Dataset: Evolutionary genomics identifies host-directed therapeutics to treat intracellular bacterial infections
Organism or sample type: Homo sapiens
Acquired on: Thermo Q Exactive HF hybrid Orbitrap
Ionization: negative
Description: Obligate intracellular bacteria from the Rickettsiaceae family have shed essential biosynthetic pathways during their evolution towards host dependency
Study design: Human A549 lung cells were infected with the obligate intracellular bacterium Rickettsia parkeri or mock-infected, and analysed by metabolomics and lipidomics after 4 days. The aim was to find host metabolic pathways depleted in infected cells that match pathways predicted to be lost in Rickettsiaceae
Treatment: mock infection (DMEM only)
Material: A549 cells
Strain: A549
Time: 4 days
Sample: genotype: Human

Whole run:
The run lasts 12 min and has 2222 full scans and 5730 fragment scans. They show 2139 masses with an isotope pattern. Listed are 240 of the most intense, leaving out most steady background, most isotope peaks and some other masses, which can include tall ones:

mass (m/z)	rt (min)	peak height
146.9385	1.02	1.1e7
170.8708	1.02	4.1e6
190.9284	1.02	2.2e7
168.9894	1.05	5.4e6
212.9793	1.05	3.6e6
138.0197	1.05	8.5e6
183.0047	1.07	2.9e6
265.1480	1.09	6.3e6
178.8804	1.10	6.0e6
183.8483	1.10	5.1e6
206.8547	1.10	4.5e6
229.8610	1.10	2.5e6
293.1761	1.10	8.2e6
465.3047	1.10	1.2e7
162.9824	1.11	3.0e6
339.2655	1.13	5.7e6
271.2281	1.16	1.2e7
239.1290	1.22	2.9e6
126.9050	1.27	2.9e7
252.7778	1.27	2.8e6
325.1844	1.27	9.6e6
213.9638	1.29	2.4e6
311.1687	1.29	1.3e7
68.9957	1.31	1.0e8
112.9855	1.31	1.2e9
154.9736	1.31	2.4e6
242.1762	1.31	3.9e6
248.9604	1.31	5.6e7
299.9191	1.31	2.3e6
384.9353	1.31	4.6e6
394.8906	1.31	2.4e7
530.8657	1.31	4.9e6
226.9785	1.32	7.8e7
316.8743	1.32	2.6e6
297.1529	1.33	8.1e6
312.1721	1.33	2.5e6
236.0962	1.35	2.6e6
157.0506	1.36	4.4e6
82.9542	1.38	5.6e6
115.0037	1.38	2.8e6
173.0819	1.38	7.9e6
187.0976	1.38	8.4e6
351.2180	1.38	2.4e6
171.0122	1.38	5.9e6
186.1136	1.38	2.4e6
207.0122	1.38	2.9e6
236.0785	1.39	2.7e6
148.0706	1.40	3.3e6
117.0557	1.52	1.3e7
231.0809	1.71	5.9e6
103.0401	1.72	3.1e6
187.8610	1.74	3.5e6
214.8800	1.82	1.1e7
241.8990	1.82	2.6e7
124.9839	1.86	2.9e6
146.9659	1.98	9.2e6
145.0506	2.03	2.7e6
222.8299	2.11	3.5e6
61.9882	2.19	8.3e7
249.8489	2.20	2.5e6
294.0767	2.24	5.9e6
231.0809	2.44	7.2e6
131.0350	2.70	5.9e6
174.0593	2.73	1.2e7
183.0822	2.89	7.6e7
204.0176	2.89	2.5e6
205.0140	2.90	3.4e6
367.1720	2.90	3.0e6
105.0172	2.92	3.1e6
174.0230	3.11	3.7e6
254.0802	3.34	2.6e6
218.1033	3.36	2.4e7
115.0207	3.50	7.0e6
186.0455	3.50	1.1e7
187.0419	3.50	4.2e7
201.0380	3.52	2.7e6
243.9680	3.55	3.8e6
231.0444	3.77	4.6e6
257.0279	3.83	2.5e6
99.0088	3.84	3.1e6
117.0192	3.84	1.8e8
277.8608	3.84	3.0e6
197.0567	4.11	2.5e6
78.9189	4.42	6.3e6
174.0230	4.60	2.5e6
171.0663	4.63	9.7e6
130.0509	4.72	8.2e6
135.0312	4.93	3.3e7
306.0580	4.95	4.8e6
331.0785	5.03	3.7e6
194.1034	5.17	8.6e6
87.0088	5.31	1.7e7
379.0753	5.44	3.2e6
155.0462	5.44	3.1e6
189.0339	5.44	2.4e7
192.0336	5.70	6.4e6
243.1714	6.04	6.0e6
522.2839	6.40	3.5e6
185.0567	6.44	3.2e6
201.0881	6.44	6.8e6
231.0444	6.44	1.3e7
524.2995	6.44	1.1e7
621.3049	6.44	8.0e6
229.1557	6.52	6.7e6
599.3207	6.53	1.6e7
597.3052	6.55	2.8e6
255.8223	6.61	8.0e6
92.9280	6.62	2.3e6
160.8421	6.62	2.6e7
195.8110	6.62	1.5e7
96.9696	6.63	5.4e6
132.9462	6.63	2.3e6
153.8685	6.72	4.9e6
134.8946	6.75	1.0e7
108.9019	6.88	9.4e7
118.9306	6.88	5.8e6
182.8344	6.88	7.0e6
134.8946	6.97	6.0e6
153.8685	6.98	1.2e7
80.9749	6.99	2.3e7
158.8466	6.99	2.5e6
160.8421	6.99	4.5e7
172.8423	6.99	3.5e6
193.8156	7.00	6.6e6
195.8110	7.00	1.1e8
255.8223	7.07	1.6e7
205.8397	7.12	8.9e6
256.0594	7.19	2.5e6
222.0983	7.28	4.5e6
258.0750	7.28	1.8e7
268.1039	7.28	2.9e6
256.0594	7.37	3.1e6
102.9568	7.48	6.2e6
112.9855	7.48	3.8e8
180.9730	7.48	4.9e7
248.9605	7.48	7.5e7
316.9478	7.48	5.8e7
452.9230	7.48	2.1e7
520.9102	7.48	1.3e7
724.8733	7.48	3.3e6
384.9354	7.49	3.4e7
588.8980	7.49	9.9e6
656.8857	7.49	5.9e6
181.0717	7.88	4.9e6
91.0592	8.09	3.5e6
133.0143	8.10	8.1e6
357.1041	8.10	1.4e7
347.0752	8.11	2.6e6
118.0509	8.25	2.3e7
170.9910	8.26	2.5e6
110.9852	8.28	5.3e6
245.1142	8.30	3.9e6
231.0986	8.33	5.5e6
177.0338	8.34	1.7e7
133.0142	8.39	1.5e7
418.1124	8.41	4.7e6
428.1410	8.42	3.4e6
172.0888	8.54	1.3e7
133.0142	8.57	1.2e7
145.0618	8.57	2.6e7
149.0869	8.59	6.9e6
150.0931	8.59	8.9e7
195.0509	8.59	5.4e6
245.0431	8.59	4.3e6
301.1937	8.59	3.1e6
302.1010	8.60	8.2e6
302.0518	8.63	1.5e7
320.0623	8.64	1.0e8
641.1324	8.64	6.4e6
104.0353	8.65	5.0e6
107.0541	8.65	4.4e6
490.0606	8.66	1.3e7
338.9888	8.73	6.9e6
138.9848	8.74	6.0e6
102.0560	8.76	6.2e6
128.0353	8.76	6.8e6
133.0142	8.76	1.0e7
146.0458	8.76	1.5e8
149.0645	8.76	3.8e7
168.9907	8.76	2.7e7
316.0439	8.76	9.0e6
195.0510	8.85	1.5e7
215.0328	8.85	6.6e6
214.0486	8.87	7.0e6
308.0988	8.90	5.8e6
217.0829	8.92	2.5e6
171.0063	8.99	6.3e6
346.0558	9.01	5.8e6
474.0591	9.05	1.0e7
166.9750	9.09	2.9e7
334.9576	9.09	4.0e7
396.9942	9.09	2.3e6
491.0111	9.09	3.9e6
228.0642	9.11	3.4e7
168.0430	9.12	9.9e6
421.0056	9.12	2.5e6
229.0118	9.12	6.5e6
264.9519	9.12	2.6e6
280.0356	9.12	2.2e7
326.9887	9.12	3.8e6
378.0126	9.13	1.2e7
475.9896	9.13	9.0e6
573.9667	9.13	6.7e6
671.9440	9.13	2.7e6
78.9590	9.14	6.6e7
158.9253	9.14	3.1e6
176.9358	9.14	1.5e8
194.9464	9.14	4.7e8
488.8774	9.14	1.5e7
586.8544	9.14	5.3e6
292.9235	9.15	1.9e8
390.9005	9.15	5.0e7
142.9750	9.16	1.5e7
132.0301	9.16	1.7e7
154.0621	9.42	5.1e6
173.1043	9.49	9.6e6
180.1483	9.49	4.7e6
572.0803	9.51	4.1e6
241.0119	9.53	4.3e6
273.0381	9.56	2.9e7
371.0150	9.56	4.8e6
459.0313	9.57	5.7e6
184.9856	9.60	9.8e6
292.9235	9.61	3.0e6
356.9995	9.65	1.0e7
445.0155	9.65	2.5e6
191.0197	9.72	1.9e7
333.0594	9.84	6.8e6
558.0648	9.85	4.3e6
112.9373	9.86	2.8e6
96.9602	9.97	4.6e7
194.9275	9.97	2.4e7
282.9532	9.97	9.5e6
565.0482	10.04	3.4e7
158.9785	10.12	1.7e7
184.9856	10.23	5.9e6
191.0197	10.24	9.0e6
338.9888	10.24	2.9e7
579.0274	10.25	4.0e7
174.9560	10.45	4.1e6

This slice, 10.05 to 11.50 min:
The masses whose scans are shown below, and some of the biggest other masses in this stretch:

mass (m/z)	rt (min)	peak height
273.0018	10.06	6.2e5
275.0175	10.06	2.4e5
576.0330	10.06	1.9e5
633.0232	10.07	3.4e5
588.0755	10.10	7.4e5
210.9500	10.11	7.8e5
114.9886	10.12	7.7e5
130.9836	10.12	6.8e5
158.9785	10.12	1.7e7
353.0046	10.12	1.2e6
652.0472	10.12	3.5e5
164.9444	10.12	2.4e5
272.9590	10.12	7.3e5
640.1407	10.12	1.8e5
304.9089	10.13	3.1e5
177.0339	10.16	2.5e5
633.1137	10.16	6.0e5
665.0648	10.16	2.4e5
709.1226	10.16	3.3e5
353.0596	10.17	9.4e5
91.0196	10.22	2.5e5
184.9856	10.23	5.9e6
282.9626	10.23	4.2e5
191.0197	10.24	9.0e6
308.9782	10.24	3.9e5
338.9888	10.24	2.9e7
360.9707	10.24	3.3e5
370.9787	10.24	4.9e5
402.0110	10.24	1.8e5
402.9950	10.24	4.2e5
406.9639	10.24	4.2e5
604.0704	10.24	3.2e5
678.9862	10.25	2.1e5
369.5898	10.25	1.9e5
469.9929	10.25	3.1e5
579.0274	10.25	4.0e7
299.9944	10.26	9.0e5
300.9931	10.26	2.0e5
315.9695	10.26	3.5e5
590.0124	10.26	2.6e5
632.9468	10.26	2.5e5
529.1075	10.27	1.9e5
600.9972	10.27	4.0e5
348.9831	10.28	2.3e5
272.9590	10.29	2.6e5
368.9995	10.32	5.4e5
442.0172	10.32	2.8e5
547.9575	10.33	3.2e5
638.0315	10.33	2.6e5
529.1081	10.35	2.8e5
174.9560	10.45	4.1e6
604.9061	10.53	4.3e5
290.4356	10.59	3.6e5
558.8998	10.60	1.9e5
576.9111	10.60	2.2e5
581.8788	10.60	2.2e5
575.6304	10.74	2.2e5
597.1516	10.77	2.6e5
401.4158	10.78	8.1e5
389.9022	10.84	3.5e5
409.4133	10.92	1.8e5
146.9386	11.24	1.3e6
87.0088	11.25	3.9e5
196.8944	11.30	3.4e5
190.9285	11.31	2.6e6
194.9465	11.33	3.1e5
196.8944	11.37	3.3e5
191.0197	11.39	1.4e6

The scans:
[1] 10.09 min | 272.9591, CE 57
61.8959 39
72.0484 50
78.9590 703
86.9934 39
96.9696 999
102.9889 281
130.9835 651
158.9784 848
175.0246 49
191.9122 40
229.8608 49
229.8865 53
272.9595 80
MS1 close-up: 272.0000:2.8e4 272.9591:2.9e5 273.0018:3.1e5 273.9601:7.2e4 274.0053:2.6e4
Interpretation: Likely inorganic or metal-containing ion. Estimated probability 0.80. The spectrum may be mixed.

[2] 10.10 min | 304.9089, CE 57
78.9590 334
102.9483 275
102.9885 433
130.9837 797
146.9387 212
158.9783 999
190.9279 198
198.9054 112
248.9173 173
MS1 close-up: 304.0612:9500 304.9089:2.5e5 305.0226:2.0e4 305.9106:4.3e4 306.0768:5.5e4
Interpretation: Likely inorganic or metal-containing ion. Estimated probability 0.80.

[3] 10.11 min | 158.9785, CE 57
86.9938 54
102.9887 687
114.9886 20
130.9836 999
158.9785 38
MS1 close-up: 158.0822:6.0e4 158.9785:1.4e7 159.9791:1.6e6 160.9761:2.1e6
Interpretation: Probably not a sample metabolite as such: magnesium adduct ion, MgC3H3O6-. Estimated probability 0.86.

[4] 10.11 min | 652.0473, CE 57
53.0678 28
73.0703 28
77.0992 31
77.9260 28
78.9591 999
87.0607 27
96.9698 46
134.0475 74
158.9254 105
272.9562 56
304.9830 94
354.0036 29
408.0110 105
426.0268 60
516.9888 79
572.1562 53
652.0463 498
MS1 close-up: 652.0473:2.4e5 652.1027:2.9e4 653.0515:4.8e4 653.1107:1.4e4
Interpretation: Likely inorganic or metal-containing ion. Estimated probability 0.80.

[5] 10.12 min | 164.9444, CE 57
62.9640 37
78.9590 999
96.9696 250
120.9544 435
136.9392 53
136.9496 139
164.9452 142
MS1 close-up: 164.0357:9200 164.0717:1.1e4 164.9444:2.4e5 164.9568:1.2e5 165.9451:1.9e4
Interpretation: Likely inorganic or metal-containing ion. Estimated probability 0.80.

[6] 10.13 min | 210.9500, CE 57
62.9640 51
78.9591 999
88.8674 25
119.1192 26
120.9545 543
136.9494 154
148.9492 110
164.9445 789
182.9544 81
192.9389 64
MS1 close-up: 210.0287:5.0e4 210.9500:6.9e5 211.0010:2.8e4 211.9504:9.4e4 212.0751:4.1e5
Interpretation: Likely inorganic or metal-containing ion. Estimated probability 0.80.

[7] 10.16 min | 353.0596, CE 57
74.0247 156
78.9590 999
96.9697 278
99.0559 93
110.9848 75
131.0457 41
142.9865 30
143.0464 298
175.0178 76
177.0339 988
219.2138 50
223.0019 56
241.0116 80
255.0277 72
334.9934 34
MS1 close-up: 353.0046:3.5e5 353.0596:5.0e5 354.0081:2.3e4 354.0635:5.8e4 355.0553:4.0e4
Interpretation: Ion formula probably C10H17N4O6S2-. Estimated probability 0.79.
Peak formulas, by exact mass:
- m/z 74.0247 C2H4NO2-
- m/z 99.0559 C4H7N2O-
- m/z 131.0457 C4H7N2O3-
- m/z 143.0464 C5H7N2O3-
- m/z 175.0178 C5H7N2O3S-
- m/z 177.0339 C5H9N2O3S-
- m/z 241.0116 C9H9N2O2S2-

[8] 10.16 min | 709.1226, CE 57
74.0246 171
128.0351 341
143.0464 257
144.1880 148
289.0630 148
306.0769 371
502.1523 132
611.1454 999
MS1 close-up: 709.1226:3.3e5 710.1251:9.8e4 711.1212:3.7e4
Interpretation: Formula only (level 4): ion C23H29ClF3N4O16-; adduct uncertain.
Peak formulas, by exact mass:
- m/z 74.0246 C2H4NO2-
- m/z 128.0351 C5H6NO3-
- m/z 611.1454 C22H26F3N4O13-

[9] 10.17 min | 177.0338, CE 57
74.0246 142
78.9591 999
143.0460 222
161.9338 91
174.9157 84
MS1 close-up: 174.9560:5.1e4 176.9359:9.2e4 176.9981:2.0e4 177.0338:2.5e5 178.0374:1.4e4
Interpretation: The ion is C5H9N2O3S-. A better scan would help confirm this. Much of the strong signal is not assigned to this ion.

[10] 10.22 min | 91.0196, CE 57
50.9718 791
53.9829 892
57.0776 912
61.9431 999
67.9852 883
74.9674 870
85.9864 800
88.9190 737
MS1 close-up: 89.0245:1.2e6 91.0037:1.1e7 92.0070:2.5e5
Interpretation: Likely inorganic or metal-containing ion. Estimated probability 0.65. The spectrum may be mixed.

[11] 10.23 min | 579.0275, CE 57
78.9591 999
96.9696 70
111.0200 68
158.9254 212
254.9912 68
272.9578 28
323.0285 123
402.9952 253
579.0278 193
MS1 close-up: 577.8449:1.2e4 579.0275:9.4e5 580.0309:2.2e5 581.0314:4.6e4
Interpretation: Putatively Uridine 5'-diphosphoglucuronic acid (C15H22N2O18P2, [M-H]-): O=C(O)C1OC(OP(=O)(O)OP(=O)(O)OCC2OC(n3ccc(=O)[nH]c3=O)C(O)C2O)C(O)C(O)C1O Regioisomers cannot be ruled out by MS2. (Nucleosides, nucleotides, and analogues > Pyrimidine nucleotides).
Peak formulas, by exact mass:
- m/z 78.9591 O3P-
- m/z 96.9696 H2O4P-
- m/z 111.0200 C4H3N2O2-
- m/z 254.9912 C6H8O9P-
- m/z 323.0285 C9H12N2O9P-
- m/z 402.9952 C9H13N2O12P2-
- m/z 579.0278 precursor

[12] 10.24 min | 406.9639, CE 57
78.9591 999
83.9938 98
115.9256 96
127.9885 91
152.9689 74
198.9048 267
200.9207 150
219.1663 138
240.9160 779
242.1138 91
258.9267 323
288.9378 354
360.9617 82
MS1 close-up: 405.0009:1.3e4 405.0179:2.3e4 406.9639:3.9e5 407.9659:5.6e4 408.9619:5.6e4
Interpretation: Likely inorganic or metal-containing ion. Estimated probability 0.80.

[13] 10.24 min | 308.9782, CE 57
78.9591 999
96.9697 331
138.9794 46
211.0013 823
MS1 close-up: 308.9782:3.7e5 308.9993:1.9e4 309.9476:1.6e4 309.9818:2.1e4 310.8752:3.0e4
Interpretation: The ion is C5H11O11P2-. Estimated probability 0.97.
Peak formulas, by exact mass:
- m/z 78.9591 O3P-
- m/z 96.9697 H2O4P-
- m/z 138.9794 C2H4O5P-
- m/z 211.0013 C5H8O7P-

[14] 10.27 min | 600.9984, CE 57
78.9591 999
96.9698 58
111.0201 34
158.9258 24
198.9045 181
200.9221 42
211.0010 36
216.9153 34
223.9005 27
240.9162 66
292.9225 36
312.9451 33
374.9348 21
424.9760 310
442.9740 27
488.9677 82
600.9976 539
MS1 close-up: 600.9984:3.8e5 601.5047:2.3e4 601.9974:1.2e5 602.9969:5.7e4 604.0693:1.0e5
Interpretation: Likely inorganic or metal-containing ion. Estimated probability 0.80.

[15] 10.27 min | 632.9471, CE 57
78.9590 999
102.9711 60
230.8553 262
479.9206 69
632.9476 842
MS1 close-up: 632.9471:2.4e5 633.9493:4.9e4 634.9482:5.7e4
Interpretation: Likely inorganic or metal-containing ion. Estimated probability 0.65.

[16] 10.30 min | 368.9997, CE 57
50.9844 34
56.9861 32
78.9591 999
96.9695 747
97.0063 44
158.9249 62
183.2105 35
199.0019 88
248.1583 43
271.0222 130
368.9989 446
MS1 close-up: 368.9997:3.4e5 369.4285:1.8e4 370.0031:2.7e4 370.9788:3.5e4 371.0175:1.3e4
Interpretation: The ion is C7H15O13P2-. Estimated probability 1.00. Class: Organooxygen compounds.
Peak formulas, by exact mass:
- m/z 78.9591 O3P-
- m/z 96.9695 H2O4P-
- m/z 97.0063 CH6O3P-
- m/z 199.0019 C4H8O7P-
- m/z 271.0222 C7H12O9P-
- m/z 368.9989 precursor

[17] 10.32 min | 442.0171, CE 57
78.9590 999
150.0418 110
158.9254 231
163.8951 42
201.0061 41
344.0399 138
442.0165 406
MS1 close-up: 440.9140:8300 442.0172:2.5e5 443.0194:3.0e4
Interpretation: Likely Guanosine diphosphate, Nc1nc(=O)c2ncn(C3OC(COP(=O)(O)OP(=O)(O)O)C(O)C3O)c2[nH]1 (C10H15N5O11P2, [M-H]-). Estimated probability 0.81. Class: Purine nucleotides.
Peak formulas, by exact mass:
- m/z 78.9590 O3P- metaphosphate
- m/z 150.0418 C5H4N5O-
- m/z 201.0061 C6H6N2O4P-
- m/z 344.0399 C10H11N5O7P-
- m/z 442.0165 precursor
Candidates for C10H15N5O11P2 [M-H]-, with the chance of each:
- Guanosine diphosphate, Nc1nc(=O)c2ncn(C3OC(COP(=O)(O)OP(=O)(O)O)C(O)C3O)c2[nH]1 0.81
- other 0.19

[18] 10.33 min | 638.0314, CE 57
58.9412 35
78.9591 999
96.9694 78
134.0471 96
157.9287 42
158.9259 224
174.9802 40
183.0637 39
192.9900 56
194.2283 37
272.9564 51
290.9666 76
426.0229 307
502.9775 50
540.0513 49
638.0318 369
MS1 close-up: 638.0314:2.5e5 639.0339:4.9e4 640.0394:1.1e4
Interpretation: Likely formula C15H24N5O17P3 ([M-H]-, ion C15H23N5O17P3-). Estimated probability 0.91. Class: Purine nucleotides.
Peak formulas, by exact mass:
- m/z 78.9591 O3P-
- m/z 96.9694 H2O4P-
- m/z 134.0471 C5H4N5-
- m/z 174.9802 C5H4O5P-
- m/z 192.9900 C5H6O6P-
- m/z 638.0318 precursor
Candidates for C15H24N5O17P3 [M-H]-, with the chance of each:
- Nc1ncnc2c1ncn2C1OC(COP(=O)(O)OP(=O)(O)OCC2OC(O)C(O)C2O)C(O)C1OP(=O)(O)O 0.06
- ADP-ribose 1''-phosphate, Nc1ncnc2c1ncn2C1OC(COP(=O)(O)OP(=O)(O)OCC2OC(OP(=O)(O)O)C(O)C2O)C(O)C1O 0.04
- ADP-ribose 2'-phosphate, Nc1ncnc2c1ncn2C1OC(COP(=O)(O)OP(=O)(O)OC2OC(CO)C(O)C2O)C(O)C1OP(=O)(O)O 0.04
- other 0.86

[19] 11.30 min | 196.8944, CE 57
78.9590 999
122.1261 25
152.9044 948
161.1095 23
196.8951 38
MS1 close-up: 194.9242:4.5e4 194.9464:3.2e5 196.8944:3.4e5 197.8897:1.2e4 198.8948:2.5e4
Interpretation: Likely inorganic or metal-containing ion. A better scan would help confirm this. Estimated probability 0.78.

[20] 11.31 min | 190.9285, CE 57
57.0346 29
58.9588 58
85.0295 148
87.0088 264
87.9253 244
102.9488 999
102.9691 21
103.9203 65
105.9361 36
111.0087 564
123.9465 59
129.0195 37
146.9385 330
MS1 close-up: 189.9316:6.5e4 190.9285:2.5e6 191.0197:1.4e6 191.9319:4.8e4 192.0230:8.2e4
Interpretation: Likely inorganic or metal-containing ion. Estimated probability 0.80.

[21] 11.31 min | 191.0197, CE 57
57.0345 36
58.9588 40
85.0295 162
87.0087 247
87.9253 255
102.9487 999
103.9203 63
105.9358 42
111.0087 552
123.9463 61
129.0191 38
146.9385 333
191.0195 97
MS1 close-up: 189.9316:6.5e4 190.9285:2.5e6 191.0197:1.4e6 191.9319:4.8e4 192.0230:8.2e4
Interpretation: The ion is C6H7O7-. Much of the strong signal is not assigned to this ion. The spectrum may be mixed.

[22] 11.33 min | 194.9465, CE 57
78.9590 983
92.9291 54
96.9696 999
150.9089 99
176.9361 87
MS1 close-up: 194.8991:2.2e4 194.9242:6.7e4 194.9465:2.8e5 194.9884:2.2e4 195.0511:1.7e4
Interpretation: Likely inorganic or metal-containing ion. Estimated probability 0.80.

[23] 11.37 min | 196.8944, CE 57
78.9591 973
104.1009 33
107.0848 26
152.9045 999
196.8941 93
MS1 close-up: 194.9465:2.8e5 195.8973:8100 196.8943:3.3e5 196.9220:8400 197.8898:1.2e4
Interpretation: Likely inorganic or metal-containing ion. Estimated probability 0.65.

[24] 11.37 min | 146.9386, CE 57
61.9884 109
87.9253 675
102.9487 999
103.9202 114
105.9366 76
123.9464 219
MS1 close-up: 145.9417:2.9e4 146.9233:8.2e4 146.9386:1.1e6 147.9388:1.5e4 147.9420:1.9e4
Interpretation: Likely inorganic or metal-containing ion. Estimated probability 0.80.

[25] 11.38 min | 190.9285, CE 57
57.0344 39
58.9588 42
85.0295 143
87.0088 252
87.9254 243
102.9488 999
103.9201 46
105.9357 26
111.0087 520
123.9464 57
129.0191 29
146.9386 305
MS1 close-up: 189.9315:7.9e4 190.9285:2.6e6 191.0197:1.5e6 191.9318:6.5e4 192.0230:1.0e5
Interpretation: Likely inorganic or metal-containing ion. Estimated probability 0.80.

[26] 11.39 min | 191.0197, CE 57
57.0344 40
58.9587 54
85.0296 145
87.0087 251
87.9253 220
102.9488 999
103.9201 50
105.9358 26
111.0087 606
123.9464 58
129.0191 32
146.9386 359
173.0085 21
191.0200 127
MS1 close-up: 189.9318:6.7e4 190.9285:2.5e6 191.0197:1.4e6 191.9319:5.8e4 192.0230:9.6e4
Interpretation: The ion is C6H7O7-. Much of the strong signal is not assigned to this ion. The spectrum may be mixed.

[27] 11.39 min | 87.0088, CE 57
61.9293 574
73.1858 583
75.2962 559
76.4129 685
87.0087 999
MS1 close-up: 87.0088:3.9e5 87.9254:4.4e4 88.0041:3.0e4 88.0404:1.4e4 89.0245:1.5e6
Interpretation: Ion formula probably C3H3O3-. A better scan would help confirm this. Much of the strong signal is not assigned to this ion.

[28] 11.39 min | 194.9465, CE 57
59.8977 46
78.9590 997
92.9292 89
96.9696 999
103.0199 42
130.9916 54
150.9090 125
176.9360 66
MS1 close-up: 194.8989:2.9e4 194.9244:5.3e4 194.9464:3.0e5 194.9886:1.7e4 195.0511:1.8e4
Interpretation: Likely inorganic or metal-containing ion. Estimated probability 0.80.

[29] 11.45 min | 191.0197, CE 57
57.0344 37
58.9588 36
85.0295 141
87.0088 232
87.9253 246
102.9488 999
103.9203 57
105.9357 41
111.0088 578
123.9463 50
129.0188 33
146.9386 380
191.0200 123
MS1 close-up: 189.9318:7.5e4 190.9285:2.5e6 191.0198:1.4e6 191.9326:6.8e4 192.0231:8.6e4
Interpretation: The ion is C6H7O7-. Much of the strong signal is not assigned to this ion. The spectrum may be mixed.

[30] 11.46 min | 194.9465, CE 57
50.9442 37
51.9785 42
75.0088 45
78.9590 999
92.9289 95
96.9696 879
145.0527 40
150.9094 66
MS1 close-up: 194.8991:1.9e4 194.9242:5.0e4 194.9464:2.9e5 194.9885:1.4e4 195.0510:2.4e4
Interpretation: Likely inorganic or metal-containing ion. Estimated probability 0.80.

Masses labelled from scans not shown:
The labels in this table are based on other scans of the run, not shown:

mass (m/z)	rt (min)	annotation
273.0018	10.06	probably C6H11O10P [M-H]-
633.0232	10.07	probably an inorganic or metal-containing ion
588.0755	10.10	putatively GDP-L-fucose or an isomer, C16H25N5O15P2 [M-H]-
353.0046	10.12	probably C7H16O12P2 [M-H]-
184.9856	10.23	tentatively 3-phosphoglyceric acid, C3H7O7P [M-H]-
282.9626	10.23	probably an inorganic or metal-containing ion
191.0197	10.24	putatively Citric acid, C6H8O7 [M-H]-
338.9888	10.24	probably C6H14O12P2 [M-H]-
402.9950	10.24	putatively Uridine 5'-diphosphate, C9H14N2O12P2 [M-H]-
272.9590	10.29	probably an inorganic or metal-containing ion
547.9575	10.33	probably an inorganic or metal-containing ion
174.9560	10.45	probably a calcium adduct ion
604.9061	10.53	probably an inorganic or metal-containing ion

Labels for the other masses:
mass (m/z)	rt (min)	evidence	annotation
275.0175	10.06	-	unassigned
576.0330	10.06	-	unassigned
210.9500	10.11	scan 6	probably an inorganic or metal-containing ion
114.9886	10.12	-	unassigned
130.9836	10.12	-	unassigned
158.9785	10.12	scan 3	probably a magnesium adduct ion
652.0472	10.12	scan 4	probably an inorganic or metal-containing ion
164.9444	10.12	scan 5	probably an inorganic or metal-containing ion
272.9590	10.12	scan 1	probably an inorganic or metal-containing ion
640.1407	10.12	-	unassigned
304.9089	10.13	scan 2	probably an inorganic or metal-containing ion
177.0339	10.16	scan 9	probably C5H9N2O3S- (the spectrum may be mixed)
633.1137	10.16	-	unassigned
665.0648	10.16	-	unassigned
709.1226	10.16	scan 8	C23H29ClF3N4O16-
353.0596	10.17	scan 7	tentatively C10H17N4O6S2-
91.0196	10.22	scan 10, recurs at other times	probably an inorganic or metal-containing ion (perhaps background, or a peak's tail)
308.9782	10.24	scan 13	C5H11O11P2-
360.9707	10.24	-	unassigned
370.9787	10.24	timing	probably [2M-H]- of the molecule that gives 184.9856 (tentatively 3-phosphoglyceric acid)
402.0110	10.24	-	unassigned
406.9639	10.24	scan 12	probably an inorganic or metal-containing ion
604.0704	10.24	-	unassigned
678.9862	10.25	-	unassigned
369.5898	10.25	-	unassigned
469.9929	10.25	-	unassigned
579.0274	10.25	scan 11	putatively Uridine 5'-diphosphoglucuronic acid or an isomer, C15H22N2O18P2 [M-H]-
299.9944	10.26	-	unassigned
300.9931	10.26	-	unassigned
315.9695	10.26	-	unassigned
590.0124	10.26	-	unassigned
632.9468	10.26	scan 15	probably an inorganic or metal-containing ion
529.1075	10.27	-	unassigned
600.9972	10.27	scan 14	probably an inorganic or metal-containing ion
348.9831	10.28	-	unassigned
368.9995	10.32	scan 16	C7H15O13P2-
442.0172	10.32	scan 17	likely Guanosine diphosphate, C10H15N5O11P2 [M-H]-
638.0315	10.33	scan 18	probably C15H24N5O17P3 [M-H]-
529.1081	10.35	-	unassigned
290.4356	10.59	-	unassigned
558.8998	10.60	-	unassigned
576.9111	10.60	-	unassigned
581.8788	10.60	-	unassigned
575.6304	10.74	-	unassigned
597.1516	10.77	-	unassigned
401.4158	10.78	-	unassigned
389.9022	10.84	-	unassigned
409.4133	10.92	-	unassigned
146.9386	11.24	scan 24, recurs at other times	probably an inorganic or metal-containing ion (perhaps background, or a peak's tail)
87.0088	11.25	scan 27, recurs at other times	tentatively C3H3O3- (the spectrum may be mixed) (perhaps background, or a peak's tail)
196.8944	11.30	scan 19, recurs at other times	probably an inorganic or metal-containing ion (perhaps background, or a peak's tail)
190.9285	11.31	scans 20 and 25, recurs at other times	probably an inorganic or metal-containing ion (perhaps background, or a peak's tail)
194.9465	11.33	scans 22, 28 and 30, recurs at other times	probably an inorganic or metal-containing ion (perhaps background, or a peak's tail)
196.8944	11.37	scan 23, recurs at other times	probably an inorganic or metal-containing ion (perhaps background, or a peak's tail)
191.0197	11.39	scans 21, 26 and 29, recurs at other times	probably C6H7O7- (the spectrum may be mixed) (perhaps background, or a peak's tail)

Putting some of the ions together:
- At 10.23 min, 2 masses probably come from one molecule, tentatively 3-phosphoglyceric acid (C3H7O7P): 184.9856 [M-H]- and 370.9787 [2M-H]-.